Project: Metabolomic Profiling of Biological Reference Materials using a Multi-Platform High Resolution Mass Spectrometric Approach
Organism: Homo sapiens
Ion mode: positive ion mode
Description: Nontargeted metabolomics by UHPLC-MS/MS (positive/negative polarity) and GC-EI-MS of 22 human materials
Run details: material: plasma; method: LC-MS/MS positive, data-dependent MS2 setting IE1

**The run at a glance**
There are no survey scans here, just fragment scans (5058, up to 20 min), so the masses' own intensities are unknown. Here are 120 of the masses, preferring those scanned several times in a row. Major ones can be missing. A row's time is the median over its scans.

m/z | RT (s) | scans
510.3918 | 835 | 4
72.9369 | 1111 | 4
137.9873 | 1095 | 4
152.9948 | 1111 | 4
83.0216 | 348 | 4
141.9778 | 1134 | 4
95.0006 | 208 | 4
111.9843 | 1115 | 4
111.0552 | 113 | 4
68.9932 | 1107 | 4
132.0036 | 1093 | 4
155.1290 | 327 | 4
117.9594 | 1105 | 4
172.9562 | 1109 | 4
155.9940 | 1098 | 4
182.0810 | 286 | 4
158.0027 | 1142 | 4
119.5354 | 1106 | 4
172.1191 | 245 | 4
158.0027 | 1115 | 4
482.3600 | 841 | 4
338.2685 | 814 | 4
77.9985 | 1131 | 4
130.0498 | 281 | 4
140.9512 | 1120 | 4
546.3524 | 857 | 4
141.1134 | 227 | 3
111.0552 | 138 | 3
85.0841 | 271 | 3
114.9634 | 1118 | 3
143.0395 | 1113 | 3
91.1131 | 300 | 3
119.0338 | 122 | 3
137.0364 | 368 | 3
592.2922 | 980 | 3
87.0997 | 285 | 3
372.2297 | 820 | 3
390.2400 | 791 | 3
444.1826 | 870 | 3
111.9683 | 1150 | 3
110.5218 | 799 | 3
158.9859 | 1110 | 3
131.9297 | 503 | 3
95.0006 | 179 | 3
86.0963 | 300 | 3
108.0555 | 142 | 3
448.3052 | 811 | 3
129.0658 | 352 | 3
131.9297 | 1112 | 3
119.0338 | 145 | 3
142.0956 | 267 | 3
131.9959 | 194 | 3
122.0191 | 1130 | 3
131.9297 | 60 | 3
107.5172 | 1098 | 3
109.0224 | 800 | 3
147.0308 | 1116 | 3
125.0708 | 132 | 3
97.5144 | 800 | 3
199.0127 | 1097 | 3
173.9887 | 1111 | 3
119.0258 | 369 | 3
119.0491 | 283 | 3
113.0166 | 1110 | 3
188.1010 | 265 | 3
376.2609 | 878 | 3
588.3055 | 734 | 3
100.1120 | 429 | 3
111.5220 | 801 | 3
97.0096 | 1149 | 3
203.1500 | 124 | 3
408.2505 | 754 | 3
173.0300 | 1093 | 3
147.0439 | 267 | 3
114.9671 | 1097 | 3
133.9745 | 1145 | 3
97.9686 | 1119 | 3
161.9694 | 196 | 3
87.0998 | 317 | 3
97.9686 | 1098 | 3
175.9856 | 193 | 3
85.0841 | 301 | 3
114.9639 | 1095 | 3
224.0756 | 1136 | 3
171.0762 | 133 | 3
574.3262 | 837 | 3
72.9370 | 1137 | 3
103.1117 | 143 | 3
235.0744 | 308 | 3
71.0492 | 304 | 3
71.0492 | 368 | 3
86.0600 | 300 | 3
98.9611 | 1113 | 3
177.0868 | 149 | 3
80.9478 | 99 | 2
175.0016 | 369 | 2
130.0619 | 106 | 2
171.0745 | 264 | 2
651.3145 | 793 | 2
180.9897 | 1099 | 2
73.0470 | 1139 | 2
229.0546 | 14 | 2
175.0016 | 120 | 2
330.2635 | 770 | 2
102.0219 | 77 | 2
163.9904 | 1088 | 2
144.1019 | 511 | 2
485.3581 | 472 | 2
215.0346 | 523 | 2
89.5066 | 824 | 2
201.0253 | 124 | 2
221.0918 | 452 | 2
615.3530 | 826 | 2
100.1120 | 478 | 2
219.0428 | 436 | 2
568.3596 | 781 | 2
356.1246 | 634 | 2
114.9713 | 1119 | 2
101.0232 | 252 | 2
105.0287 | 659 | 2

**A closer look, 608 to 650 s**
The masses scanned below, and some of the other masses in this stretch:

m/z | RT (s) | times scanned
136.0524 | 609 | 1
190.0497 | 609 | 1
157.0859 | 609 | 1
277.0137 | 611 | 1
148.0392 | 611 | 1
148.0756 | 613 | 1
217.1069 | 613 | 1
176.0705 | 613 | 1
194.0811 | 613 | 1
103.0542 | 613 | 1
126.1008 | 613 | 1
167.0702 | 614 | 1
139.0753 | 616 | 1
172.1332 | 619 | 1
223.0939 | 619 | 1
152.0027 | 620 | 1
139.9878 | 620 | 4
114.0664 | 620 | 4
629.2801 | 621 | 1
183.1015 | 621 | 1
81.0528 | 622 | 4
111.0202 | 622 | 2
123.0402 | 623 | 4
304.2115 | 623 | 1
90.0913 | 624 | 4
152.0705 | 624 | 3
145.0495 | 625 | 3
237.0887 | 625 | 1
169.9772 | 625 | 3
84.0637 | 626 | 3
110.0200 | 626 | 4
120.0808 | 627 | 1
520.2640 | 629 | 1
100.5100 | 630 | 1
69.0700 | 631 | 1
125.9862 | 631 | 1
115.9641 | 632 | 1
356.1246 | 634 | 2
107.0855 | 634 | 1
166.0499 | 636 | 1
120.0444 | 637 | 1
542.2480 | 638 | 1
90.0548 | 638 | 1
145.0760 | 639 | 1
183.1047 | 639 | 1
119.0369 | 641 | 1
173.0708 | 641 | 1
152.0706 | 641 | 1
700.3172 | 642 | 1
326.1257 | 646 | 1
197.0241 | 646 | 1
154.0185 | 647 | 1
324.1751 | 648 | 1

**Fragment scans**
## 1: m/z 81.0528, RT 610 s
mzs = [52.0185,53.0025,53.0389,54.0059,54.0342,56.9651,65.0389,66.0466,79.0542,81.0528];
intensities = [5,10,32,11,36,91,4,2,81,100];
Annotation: No confident formula. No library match.

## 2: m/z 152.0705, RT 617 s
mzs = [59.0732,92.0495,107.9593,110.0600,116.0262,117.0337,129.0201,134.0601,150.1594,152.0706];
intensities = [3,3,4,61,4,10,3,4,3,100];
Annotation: The ion is C8H10NO2+. Confidence 1.00.
Assigned peaks: m/z 152.0706 precursor | m/z 134.0601 C8H8NO+ loss of H2O | m/z 117.0337 C8H5O+ loss of H2O + NH3 | m/z 110.0600 C6H8NO+ loss of C2H2O | m/z 92.0495 C6H6N+ loss of C2H4O2

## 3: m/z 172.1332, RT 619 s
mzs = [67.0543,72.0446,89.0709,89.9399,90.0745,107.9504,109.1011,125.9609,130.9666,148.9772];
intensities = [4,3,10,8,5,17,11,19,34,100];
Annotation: The ion is C9H18NO2+. Some main peaks are unassigned, so the spectrum may be mixed.

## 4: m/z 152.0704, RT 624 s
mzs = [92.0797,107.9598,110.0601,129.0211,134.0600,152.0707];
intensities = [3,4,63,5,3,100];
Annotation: [M+H]+ of C8H9NO2, probably Acetaminophen, CC(=O)Nc1ccc(O)cc1. Confidence 0.75.
Assigned peaks: m/z 152.0707 precursor | m/z 134.0600 C8H8NO+ loss of H2O | m/z 110.0601 C6H8NO+ loss of C2H2O
Ranked candidates for C8H9NO2 [M+H]+: 75% Acetaminophen, CC(=O)Nc1ccc(O)cc1 | 25% none of these

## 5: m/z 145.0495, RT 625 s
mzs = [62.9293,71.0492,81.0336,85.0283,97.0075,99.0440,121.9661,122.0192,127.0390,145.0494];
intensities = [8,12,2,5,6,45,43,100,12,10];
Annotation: The ion is C6H9O4+. Some main peaks are unassigned, so the spectrum may be mixed.

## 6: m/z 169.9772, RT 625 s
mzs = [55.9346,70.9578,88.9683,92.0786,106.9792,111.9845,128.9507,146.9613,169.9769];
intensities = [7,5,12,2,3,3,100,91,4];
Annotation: Reads as inorganic or metal-containing ion. Confidence 0.80.

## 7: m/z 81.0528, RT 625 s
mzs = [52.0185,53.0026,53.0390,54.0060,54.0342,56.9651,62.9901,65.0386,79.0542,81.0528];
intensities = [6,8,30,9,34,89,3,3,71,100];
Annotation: No confident formula. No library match.

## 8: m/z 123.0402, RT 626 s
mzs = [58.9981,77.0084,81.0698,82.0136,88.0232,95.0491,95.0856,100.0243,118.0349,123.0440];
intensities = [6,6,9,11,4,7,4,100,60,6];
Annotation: Probably not a sample metabolite as such: magnesium adduct ion, MgC4H7N2O+. Confidence 0.92.

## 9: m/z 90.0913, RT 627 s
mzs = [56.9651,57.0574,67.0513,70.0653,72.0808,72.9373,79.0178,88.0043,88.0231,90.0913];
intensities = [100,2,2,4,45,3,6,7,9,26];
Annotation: The ion is C4H12NO+. Some main peaks are unassigned, so the spectrum may be mixed.

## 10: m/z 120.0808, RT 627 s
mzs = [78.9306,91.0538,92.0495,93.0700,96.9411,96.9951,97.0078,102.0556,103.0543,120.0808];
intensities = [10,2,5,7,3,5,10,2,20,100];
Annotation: The ion is C8H10N+. Confidence 1.00.
Assigned peaks: m/z 120.0808 precursor | m/z 103.0543 C8H7+ loss of NH3 | m/z 93.0700 C7H9+ loss of HCN | m/z 92.0495 C6H6N+ loss of C2H4 | m/z 91.0538 C7H7+ loss of CH3N

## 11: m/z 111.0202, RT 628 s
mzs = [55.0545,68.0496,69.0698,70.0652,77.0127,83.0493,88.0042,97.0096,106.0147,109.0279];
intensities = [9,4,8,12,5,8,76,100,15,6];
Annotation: No confident formula. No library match.

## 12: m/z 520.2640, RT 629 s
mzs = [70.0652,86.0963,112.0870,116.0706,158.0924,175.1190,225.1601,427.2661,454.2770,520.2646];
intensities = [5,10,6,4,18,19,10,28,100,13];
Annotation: By mass alone: 158.0924 C6H12N3O2+, 112.0870 C5H10N3+, 86.0963 C5H12N+. No confident formula. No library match.

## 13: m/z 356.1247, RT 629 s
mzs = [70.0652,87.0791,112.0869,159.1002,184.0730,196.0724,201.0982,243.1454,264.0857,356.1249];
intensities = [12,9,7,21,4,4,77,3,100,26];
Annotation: By mass alone: 112.0869 C5H10N3+, 70.0652 C4H8N+. Tentative formulas, best first: C16H20F2N3O2S+, score 0.27. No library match.

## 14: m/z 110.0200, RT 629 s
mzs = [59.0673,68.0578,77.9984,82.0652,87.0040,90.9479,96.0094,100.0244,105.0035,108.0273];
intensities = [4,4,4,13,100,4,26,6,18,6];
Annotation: Reads as inorganic or metal-containing ion. Confidence 0.92.

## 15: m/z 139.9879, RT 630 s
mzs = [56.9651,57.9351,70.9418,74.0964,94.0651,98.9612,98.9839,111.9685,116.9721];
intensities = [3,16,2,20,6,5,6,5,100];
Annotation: Reads as inorganic or metal-containing ion. Confidence 0.80.

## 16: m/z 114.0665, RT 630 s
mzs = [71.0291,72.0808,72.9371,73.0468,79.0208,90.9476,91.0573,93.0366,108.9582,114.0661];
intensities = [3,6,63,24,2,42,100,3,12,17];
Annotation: Ion formula probably C4H8N3O+. This spectrum alone may not be enough to confirm it. Some main peaks are unassigned, so the spectrum may be mixed.

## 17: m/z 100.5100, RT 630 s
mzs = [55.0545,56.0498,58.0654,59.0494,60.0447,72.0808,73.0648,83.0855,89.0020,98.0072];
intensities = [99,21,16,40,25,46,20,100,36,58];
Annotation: No confident formula. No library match.

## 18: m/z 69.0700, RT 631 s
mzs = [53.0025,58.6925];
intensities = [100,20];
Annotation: Ion formula probably C5H9+. A better scan would help confirm this.

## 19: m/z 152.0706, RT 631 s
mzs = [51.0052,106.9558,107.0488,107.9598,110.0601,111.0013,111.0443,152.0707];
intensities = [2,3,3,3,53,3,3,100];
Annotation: Ion C8H10NO2+, likely [M+H]+ of C8H9NO2; structure open. Confidence 0.85.
Assigned peaks: m/z 152.0707 precursor | m/z 111.0443 C6H7O2+ loss of C2H3N | m/z 110.0601 C6H8NO+ loss of C2H2O | m/z 107.0488 C7H7O+ loss of CH3NO
Ranked candidates for C8H9NO2 [M+H]+: 26% Acetaminophen, CC(=O)Nc1ccc(O)cc1 | 74% none of these

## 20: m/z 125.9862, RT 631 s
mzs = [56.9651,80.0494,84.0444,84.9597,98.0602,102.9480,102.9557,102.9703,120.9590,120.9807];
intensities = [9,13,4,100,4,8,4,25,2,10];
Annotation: Probably not a sample metabolite as such: calcium adduct ion, CaC3H4NO2+. Confidence 0.65.

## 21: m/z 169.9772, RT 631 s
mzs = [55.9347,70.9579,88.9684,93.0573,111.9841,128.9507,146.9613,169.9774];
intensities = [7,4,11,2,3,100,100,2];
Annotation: Reads as inorganic or metal-containing ion. Confidence 0.80.

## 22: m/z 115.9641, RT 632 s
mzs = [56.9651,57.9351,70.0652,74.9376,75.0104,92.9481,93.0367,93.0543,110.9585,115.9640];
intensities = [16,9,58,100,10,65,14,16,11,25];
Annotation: Probably not a sample metabolite as such: nickel adduct ion, NiC2H4NO+. Confidence 0.82.

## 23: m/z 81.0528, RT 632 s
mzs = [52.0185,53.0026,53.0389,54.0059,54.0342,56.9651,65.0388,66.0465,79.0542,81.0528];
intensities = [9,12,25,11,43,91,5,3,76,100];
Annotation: No confident formula. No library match.

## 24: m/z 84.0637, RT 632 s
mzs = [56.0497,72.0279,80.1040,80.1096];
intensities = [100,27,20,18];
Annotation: Ion C4H7N2+, likely [M+H]+ of C4H6N2; structure open. What was isolated is the M+1 isotope of that ion. Confidence 0.75.

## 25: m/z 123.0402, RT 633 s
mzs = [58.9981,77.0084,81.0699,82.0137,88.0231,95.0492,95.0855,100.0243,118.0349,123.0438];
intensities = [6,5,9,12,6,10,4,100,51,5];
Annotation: Probably not a sample metabolite as such: magnesium adduct ion, MgC4H7N2O+. Confidence 0.92.

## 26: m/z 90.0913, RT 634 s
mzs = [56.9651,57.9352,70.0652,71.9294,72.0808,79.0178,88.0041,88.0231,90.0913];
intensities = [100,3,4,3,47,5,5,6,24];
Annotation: The ion is C4H12NO+. Some main peaks are unassigned, so the spectrum may be mixed.

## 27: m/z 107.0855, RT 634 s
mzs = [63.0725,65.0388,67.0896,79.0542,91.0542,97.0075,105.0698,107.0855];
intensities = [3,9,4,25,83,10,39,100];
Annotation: The ion is C8H11+. Confidence 1.00.
Assigned peaks: m/z 107.0855 precursor | m/z 91.0542 C7H7+ loss of CH4 | m/z 79.0542 C6H7+ loss of C2H4 | m/z 65.0388 C5H5+ loss of C3H6
Ranked candidates for C8H12O [M+H-H2O]+: 7% 2,5-dimethylcyclohexa-2,4-dien-1-ol, CC1=CC=C(C)C(O)C1 | 6% 1,5-dimethylcyclohexa-2,4-dien-1-ol, CC1=CC=CC(C)(O)C1 | 5% 1,4-dimethylcyclohexa-2,4-dien-1-ol, CC1=CCC(C)(O)C=C1 | 82% none of these

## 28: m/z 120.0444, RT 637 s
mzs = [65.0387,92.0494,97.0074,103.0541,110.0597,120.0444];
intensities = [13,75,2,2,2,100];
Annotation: The ion is C7H6NO+. Confidence 1.00.
Assigned peaks: m/z 120.0444 precursor | m/z 92.0494 C6H6N+ loss of CO | m/z 65.0387 C5H5+ loss of C2HNO

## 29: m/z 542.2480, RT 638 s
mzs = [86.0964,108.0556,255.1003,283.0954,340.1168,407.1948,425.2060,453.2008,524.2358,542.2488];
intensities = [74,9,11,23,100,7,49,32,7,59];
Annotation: By mass alone: 108.0556 C5H6N3+, 86.0964 C5H12N+. Often a marker: 86.0964 (leucine or isoleucine immonium); isomers are possible. Tentative formulas, best first: C28H36N3O8+, score 0.10. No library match.

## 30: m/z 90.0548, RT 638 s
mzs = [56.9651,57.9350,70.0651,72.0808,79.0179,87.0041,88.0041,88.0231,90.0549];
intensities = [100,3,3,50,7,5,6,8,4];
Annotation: The ion is C3H8NO2+. Some main peaks are unassigned, so the spectrum may be mixed.

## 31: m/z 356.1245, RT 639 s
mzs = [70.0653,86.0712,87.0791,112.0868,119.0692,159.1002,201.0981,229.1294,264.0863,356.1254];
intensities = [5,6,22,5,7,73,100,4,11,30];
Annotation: By mass alone: 112.0868 C5H10N3+, 86.0712 C3H8N3+, 70.0653 C4H8N+. No confident formula. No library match.

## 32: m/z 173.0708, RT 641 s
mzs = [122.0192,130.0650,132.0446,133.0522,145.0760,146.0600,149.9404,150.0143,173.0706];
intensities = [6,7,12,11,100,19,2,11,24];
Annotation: The ion is C10H9N2O+. Confidence 0.98.
Assigned peaks: m/z 173.0706 precursor | m/z 146.0600 C9H8NO+ loss of HCN | m/z 145.0760 C9H9N2+ loss of CO | m/z 133.0522 C8H7NO+• | m/z 132.0446 C8H6NO+ loss of C2H3N | m/z 130.0650 C9H8N+ loss of HNCO

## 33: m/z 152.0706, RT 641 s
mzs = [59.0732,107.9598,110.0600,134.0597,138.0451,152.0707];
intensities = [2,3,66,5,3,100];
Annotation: The ion is C8H10NO2+. Confidence 1.00.
Assigned peaks: m/z 152.0707 precursor | m/z 134.0597 C8H8NO+ loss of H2O | m/z 110.0600 C6H8NO+ loss of C2H2O

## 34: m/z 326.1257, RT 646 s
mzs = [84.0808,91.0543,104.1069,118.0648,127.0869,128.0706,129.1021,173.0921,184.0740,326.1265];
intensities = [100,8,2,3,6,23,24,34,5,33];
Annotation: By mass alone: 173.0921 C7H13N2O3+, 129.1021 C6H13N2O+, 128.0706 C6H10NO2+, 127.0869 C6H11N2O+, 91.0543 C7H7+, 84.0808 C5H10N+. Often a marker: 84.0808 (lysine or pipecolate immonium); isomers are possible. Tentative formulas, best first: C15H21ClN3O3+, score 0.16; C14H21N3O4P+, score 0.11. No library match.

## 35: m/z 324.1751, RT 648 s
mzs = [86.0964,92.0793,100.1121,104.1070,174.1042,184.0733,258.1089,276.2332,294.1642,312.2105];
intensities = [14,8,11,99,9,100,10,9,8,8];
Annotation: By mass alone: 104.1070 C5H14NO+, 100.1121 C6H14N+, 86.0964 C5H12N+. Often a marker: 104.1070 (choline); isomers are possible. No confident formula. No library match.

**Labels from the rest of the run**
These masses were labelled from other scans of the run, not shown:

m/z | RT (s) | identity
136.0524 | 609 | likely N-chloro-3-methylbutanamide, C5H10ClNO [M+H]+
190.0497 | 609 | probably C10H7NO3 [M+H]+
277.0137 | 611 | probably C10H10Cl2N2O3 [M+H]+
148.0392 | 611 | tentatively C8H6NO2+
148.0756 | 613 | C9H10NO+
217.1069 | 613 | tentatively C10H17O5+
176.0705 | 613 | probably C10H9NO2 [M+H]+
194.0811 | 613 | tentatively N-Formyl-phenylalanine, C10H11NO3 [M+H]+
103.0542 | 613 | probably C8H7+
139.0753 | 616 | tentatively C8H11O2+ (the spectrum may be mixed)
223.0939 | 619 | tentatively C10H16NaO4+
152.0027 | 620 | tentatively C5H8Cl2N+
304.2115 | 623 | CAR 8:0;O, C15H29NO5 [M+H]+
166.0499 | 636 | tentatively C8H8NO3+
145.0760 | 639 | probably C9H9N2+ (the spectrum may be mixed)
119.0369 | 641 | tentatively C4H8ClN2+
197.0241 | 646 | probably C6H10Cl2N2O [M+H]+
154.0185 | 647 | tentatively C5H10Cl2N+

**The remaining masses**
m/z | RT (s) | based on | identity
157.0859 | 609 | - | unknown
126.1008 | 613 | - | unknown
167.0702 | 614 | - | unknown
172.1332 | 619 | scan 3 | probably C9H18NO2+ (the spectrum may be mixed)
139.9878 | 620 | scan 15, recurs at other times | probably an inorganic or metal-containing ion (perhaps background, or a peak's tail)
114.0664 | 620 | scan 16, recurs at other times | tentatively C4H8N3O+ (the spectrum may be mixed) (perhaps background, or a peak's tail)
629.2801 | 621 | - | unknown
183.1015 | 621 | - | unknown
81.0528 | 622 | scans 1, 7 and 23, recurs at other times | unknown (perhaps background, or a peak's tail)
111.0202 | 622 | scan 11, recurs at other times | unknown (perhaps background, or a peak's tail)
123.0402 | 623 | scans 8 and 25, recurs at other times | probably a magnesium adduct ion (perhaps background, or a peak's tail)
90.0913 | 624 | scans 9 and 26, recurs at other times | probably C4H12NO+ (the spectrum may be mixed) (perhaps background, or a peak's tail)
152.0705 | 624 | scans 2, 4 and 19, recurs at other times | likely Acetaminophen, C8H9NO2 [M+H]+ (perhaps background, or a peak's tail)
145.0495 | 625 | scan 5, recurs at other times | probably C6H9O4+ (the spectrum may be mixed) (perhaps background, or a peak's tail)
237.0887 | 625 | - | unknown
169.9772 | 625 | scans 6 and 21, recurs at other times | probably an inorganic or metal-containing ion (perhaps background, or a peak's tail)
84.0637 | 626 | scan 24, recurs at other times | perhaps an isotope peak of C4H7N2+ (perhaps background, or a peak's tail)
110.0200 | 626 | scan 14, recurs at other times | probably an inorganic or metal-containing ion (perhaps background, or a peak's tail)
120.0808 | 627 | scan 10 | C8H10N+
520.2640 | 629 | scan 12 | unknown
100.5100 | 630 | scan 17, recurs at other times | unknown (perhaps background, or a peak's tail)
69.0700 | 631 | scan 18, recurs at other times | tentatively C5H9+ (perhaps background, or a peak's tail)
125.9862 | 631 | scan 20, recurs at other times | probably a calcium adduct ion (perhaps background, or a peak's tail)
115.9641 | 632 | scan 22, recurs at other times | probably a nickel adduct ion (perhaps background, or a peak's tail)
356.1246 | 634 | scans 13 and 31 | unknown
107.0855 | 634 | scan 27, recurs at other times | C8H11+ (perhaps background, or a peak's tail)
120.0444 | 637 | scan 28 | C7H6NO+
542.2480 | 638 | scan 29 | unknown
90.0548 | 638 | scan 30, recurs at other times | probably C3H8NO2+ (the spectrum may be mixed) (perhaps background, or a peak's tail)
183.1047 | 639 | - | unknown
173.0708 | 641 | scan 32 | C10H9N2O+
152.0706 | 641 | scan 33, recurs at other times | C8H10NO2+ (perhaps background, or a peak's tail)
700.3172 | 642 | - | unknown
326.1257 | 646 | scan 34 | unknown
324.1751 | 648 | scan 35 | unknown